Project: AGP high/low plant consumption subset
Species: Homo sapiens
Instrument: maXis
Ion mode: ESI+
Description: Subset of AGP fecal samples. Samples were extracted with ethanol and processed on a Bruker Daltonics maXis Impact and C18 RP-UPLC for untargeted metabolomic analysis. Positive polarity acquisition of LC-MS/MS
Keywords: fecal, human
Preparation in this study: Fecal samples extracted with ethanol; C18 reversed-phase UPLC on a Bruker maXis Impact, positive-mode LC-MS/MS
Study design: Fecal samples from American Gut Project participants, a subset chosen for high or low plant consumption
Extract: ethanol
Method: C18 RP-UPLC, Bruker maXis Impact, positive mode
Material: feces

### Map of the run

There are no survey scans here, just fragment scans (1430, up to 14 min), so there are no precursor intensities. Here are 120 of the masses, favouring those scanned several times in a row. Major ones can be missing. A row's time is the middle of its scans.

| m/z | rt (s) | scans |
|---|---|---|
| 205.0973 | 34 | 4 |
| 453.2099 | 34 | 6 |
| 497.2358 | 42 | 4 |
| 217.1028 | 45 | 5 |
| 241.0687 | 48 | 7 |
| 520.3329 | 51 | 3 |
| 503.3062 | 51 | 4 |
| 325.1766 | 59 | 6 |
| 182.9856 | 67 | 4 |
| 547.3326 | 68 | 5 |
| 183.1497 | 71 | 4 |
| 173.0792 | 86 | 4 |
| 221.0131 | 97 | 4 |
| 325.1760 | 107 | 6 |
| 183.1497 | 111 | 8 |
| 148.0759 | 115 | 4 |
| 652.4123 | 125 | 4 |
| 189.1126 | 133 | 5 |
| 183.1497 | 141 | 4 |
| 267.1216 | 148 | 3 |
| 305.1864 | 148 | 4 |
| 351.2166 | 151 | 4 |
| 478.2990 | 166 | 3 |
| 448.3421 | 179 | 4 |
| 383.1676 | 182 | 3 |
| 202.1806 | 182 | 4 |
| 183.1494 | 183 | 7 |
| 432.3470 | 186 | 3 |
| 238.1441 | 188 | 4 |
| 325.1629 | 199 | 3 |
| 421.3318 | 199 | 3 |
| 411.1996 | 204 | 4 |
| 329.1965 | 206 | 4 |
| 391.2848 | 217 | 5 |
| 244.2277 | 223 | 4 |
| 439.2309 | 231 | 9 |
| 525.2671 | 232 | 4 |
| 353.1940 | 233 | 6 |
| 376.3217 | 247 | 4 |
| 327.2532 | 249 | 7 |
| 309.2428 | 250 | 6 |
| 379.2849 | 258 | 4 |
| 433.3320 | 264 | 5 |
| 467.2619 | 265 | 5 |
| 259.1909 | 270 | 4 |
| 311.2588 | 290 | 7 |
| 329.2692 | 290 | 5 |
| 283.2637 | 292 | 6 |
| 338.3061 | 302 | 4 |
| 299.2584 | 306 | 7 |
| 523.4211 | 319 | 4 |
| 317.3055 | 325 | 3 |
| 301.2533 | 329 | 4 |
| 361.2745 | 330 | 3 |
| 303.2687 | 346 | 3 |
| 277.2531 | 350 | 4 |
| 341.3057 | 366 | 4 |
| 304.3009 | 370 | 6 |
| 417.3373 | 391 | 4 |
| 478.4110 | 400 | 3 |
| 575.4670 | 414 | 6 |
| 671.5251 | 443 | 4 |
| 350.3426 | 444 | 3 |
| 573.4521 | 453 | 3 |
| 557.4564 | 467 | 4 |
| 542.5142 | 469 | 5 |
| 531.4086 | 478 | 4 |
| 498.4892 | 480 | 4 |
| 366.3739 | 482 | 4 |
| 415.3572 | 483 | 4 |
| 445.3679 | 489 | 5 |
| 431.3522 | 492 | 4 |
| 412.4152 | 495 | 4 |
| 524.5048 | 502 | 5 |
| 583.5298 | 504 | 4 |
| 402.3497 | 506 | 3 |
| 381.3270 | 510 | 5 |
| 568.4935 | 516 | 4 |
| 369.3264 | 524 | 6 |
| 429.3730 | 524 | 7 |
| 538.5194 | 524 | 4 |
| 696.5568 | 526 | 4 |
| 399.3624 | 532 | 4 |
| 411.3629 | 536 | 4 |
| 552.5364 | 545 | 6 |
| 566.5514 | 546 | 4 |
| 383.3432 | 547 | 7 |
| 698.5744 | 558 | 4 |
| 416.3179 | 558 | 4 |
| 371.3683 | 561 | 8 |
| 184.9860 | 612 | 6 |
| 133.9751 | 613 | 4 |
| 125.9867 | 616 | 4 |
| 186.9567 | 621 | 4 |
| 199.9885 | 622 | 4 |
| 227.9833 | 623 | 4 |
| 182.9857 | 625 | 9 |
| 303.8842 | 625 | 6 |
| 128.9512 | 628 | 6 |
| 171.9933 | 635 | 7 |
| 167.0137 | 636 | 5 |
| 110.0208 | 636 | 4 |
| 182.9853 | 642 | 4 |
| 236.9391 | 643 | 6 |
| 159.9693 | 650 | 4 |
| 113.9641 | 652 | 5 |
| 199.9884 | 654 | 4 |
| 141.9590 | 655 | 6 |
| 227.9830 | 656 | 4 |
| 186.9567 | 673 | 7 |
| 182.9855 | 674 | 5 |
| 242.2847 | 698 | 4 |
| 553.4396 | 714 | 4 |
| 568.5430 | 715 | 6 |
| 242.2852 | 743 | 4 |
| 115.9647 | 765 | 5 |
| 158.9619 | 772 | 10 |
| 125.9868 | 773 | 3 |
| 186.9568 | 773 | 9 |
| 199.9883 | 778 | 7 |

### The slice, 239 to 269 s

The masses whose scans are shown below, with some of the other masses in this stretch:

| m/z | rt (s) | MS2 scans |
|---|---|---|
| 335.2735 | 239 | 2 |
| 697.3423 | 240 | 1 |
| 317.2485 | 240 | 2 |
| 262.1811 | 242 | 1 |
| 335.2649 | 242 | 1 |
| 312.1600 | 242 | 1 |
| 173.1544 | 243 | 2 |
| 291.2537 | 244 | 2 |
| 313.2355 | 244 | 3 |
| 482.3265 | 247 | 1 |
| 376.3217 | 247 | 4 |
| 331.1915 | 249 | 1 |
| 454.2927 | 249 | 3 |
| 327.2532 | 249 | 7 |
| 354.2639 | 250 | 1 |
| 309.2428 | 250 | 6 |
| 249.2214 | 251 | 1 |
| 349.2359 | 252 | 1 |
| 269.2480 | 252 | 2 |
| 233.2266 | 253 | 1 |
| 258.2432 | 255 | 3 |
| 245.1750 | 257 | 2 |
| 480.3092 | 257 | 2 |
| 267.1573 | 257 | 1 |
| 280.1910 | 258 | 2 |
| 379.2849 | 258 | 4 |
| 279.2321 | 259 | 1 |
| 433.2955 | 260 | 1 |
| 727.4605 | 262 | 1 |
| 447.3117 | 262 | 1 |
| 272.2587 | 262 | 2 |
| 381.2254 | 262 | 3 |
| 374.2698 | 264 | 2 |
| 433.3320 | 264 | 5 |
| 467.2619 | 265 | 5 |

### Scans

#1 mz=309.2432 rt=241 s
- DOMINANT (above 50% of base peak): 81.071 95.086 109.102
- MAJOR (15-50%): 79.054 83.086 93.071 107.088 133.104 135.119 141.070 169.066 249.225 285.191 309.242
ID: The ion is C19H33O3+. (p = 0.93)

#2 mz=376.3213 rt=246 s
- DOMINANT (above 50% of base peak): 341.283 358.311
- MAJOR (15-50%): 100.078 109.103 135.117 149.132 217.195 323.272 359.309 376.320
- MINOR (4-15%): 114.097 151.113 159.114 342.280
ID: Neutral losses: H2O to 358.311. Ion C24H42NO2+, likely [M+H]+ of C24H41NO2; structure open.

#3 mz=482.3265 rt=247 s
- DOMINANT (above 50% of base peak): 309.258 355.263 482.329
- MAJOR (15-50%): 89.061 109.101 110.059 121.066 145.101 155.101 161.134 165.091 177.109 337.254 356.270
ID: Fragments with one fitting formula: 161.134 C12H17+, 121.066 C8H9O+, 109.101 C8H13+. No formula scored well. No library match.

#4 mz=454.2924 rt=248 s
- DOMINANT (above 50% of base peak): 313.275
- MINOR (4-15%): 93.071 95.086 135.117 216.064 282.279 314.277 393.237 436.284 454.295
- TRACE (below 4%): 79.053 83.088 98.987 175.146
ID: LPE 16:0, C21H44NO7P, [M+H]+; lysophosphatidylethanolamine by its class-specific fragments.

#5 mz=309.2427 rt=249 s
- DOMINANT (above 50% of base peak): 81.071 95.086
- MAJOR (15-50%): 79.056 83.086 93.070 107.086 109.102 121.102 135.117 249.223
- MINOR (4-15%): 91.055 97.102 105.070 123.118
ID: The ion is C19H33O3+. (p = 1.00).
Ranked candidates for C19H34O4 [M+H-H2O]+:
  Avocadyne Acetate, C#CCCCCCCCCCCCC(O)CC(O)COC(C)=O 0.11
  none of these 0.89

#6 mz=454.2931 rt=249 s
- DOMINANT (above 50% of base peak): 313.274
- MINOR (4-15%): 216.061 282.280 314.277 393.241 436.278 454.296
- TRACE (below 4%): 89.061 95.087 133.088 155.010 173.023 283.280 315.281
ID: Fragments are those of a lysophosphatidylethanolamine. Mass fits LPE 16:0, C21H44NO7P, as [M+H]+. The spectrum gives chain length, not branching or attachment site.

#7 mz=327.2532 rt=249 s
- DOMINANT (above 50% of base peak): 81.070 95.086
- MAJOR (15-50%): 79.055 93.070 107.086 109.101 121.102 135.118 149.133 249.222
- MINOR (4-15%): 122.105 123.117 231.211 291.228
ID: Ion C19H35O4+, likely [M+H]+ of C19H34O4; structure open. (p = 0.82) Class: Fatty Acyls.

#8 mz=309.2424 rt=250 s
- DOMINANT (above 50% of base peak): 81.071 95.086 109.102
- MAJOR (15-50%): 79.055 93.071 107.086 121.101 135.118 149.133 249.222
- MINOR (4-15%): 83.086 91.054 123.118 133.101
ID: Comes out with scan 7, and the two masses fit one molecule, C19H34O4, as [M+H]+ there and [M+H-H2O]+ here. The ion is then C19H33O3+.
Ranked candidates for C19H34O4 [M+H-H2O]+:
  Avocadyne Acetate, C#CCCCCCCCCCCCC(O)CC(O)COC(C)=O 0.11
  none of these 0.89

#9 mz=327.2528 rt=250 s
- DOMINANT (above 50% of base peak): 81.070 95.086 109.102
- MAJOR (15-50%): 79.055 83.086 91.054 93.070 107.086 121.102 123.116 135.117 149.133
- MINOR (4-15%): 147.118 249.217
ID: Ion C19H35O4+, likely [M+H]+ of C19H34O4; structure open. (p = 0.82) Class: Fatty Acyls.

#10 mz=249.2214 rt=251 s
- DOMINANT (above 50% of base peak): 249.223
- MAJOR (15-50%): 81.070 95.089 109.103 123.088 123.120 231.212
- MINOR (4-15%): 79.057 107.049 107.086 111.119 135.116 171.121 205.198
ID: Neutral losses: H2O to 231.212. The ion is C17H29O+.

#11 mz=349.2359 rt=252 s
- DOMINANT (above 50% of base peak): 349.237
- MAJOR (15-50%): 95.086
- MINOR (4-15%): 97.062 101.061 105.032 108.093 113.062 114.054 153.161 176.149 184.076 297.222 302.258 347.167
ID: Elutes with scan 7, and together they fit one molecule, C19H34O4, as [M+H]+ there and [M+Na]+ here. Going by this scan only: Fragments with one fitting formula: 95.086 C7H11+. No formula scored well. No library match.

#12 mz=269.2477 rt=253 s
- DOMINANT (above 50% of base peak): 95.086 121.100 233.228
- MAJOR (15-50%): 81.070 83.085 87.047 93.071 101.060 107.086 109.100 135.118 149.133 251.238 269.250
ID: Neutral losses: H2O to 251.238, 2 H2O to 233.228. The ion is C17H33O2+. A better scan would help confirm this. (p = 0.97)

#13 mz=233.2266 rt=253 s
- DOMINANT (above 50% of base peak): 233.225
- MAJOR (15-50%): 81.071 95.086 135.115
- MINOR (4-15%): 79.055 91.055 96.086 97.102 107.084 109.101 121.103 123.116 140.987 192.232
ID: Fragments with one fitting formula: 109.101 C8H13+, 95.086 C7H11+, 91.055 C7H7+, 81.071 C6H9+, 79.055 C6H7+. Possible markers: 91.055 (benzyl or tropylium). No formula scored well. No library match.

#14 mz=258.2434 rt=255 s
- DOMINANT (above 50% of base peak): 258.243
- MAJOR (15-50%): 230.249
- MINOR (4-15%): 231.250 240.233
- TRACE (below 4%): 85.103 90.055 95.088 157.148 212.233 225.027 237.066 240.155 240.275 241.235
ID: Neutral losses: H2O to 240.233, CO to 230.249. Fragments with one fitting formula: 90.055 C3H8NO2+. Ranked ion formulas (unconfirmed): C15H32NO2+ 0.91. The first would be C15H31NO2 as [M+H]+. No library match.

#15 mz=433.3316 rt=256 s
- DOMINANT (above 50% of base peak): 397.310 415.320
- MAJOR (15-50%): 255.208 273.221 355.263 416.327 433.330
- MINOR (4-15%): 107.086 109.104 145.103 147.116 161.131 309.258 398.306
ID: The ion is C27H45O4+.

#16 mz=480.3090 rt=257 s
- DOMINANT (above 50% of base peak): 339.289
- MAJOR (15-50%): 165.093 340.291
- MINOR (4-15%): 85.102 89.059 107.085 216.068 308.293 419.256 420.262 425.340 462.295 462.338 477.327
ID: lysophosphatidylethanolamine; LPE 18:1; C23H46NO7P; [M+H]+. The chain is known only by its carbons and double bonds.

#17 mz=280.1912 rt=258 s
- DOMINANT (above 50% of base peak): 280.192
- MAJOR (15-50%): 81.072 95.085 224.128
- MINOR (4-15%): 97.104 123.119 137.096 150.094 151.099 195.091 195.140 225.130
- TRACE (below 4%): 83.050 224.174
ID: Ion C16H26NO3+, likely [M+H]+ of C16H25NO3; structure open. (p = 0.93).
Ranked candidates for C16H25NO3 [M+H]+:
  Axomadol, COc1cccc(C2(O)CC(O)CCC2CN(C)C)c1 0.32
  none of these 0.68

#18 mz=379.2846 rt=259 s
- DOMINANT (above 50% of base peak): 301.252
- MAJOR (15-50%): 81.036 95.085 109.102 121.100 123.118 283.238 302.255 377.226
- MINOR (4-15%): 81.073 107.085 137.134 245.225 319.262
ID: The ion is C23H39O4+. A better scan would help confirm this.

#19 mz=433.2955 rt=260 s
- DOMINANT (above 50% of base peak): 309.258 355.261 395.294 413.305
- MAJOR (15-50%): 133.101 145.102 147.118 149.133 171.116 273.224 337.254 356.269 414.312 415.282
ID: Fragments with one fitting formula: 149.133 C11H17+, 145.102 C11H13+. No formula scored well. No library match.

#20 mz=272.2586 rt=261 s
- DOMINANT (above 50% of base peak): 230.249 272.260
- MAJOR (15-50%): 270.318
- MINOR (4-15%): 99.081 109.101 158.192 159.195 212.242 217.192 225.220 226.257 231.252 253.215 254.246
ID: The ion is C16H34NO2+. (p = 0.99)

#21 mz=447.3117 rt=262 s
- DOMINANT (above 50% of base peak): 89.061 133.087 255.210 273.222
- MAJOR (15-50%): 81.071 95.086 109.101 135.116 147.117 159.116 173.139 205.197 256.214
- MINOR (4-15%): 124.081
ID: Best ion formula, uncertain: C27H43O5+. (p = 0.57).
Ranked candidates for C27H42O5 [M+H]+:
  CC1COC2(OC3CC4C5CCC6CC(O)CCC6(C)C5CCC4(C)C3C2C)C(O)C1=O 0.20
  none of these 0.80

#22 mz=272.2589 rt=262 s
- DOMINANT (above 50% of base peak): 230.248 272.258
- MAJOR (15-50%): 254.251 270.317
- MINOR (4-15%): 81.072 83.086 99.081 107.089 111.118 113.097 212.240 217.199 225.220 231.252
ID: Neutral losses: C2H2O to 230.248. The ion is C16H34NO2+.

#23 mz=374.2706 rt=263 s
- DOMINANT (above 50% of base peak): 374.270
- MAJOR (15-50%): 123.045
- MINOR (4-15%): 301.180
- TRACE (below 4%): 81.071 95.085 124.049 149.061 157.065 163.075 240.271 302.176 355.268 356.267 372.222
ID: The ion is C23H36NO3+. A better scan would help confirm this. (p = 0.93)

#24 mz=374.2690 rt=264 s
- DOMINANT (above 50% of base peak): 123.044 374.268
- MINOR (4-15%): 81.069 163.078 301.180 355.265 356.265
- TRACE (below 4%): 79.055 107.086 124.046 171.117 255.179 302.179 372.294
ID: Fragments with one fitting formula: 171.117 C13H15+, 123.044 C7H7O2+, 107.086 C8H11+. Ranked ion formulas (unconfirmed): C23H36NO3+ 0.37. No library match.

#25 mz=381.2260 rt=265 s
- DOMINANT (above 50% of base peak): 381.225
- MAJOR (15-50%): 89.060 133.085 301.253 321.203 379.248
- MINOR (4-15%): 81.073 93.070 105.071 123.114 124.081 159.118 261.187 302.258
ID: The ion is C19H34NaO6+. A better scan would help confirm this.

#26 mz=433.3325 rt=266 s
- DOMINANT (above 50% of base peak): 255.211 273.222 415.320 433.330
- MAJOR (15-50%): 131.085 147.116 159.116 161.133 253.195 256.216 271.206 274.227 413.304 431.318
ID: Fragments with one fitting formula: 161.133 C12H17+. No formula scored well. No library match.

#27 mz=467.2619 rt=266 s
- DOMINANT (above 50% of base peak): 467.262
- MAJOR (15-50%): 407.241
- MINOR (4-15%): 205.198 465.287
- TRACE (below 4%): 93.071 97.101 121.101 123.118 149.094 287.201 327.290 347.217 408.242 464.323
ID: Neutral losses: C2H4O2 to 407.241. Best ion formula, uncertain: C23H40NaO8+. (p = 0.84)

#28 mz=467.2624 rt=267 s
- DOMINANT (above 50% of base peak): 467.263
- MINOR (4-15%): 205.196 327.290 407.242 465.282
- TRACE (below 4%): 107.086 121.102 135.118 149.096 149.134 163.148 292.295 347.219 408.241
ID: Neutral losses: C2H4O2 to 407.242. Ion C23H40NaO8+, likely [M+Na]+ of C23H40O8; structure open. (p = 0.88)

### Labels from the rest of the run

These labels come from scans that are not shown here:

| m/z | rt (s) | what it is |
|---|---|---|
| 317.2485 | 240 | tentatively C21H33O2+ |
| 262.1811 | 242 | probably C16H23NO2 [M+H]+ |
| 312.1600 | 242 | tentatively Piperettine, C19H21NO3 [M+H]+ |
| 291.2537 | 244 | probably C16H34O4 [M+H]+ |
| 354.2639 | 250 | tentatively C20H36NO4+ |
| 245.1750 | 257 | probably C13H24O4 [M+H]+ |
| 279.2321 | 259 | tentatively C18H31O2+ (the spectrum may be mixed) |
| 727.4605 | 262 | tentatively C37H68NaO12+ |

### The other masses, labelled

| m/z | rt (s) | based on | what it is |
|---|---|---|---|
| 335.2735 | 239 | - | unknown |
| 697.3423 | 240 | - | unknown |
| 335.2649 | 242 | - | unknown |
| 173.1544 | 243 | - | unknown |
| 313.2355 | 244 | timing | probably [M+Na]+ of the molecule that gives 291.2537 (C16H34O4) |
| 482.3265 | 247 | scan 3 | unknown |
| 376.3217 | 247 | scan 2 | probably C24H41NO2 [M+H]+ |
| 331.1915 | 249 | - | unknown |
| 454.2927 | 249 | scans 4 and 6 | LPE 16:0, C21H44NO7P [M+H]+ |
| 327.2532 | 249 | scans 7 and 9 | probably C19H34O4 [M+H]+ |
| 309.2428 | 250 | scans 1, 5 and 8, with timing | probably [M+H-H2O]+ of the molecule that gives 327.2532 (C19H34O4) |
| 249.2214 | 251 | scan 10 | probably C17H29O+ |
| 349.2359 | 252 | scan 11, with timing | probably [M+Na]+ of the molecule that gives 327.2532 (C19H34O4) |
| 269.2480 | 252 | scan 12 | probably C17H33O2+ |
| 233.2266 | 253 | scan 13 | unknown |
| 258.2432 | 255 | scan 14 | unknown |
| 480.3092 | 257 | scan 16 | LPE 18:1, C23H46NO7P [M+H]+ |
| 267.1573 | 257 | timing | probably [M+Na]+ of the molecule that gives 245.1750 (C13H24O4) |
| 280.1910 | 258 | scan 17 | probably C16H25NO3 [M+H]+ |
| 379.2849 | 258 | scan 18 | probably C23H39O4+ |
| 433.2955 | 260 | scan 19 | unknown |
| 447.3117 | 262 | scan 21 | tentatively C27H43O5+ |
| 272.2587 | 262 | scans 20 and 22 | C16H34NO2+ |
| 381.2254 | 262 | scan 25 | probably C19H34NaO6+ |
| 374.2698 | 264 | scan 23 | probably C23H36NO3+ |
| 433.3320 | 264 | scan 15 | probably C27H45O4+ |
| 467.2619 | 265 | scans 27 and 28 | probably C23H40O8 [M+Na]+ |

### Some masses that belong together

- At 244 s, 2 masses probably come from one molecule, C16H34O4: 291.2537 [M+H]+ and 313.2355 [M+Na]+.
- At 249 s, 3 masses probably come from one molecule, C19H34O4: 327.2532 [M+H]+, 349.2359 [M+Na]+ and 309.2428 [M+H-H2O]+.
- At 257 s, 2 masses probably come from one molecule, C13H24O4: 245.1750 [M+H]+ and 267.1573 [M+Na]+.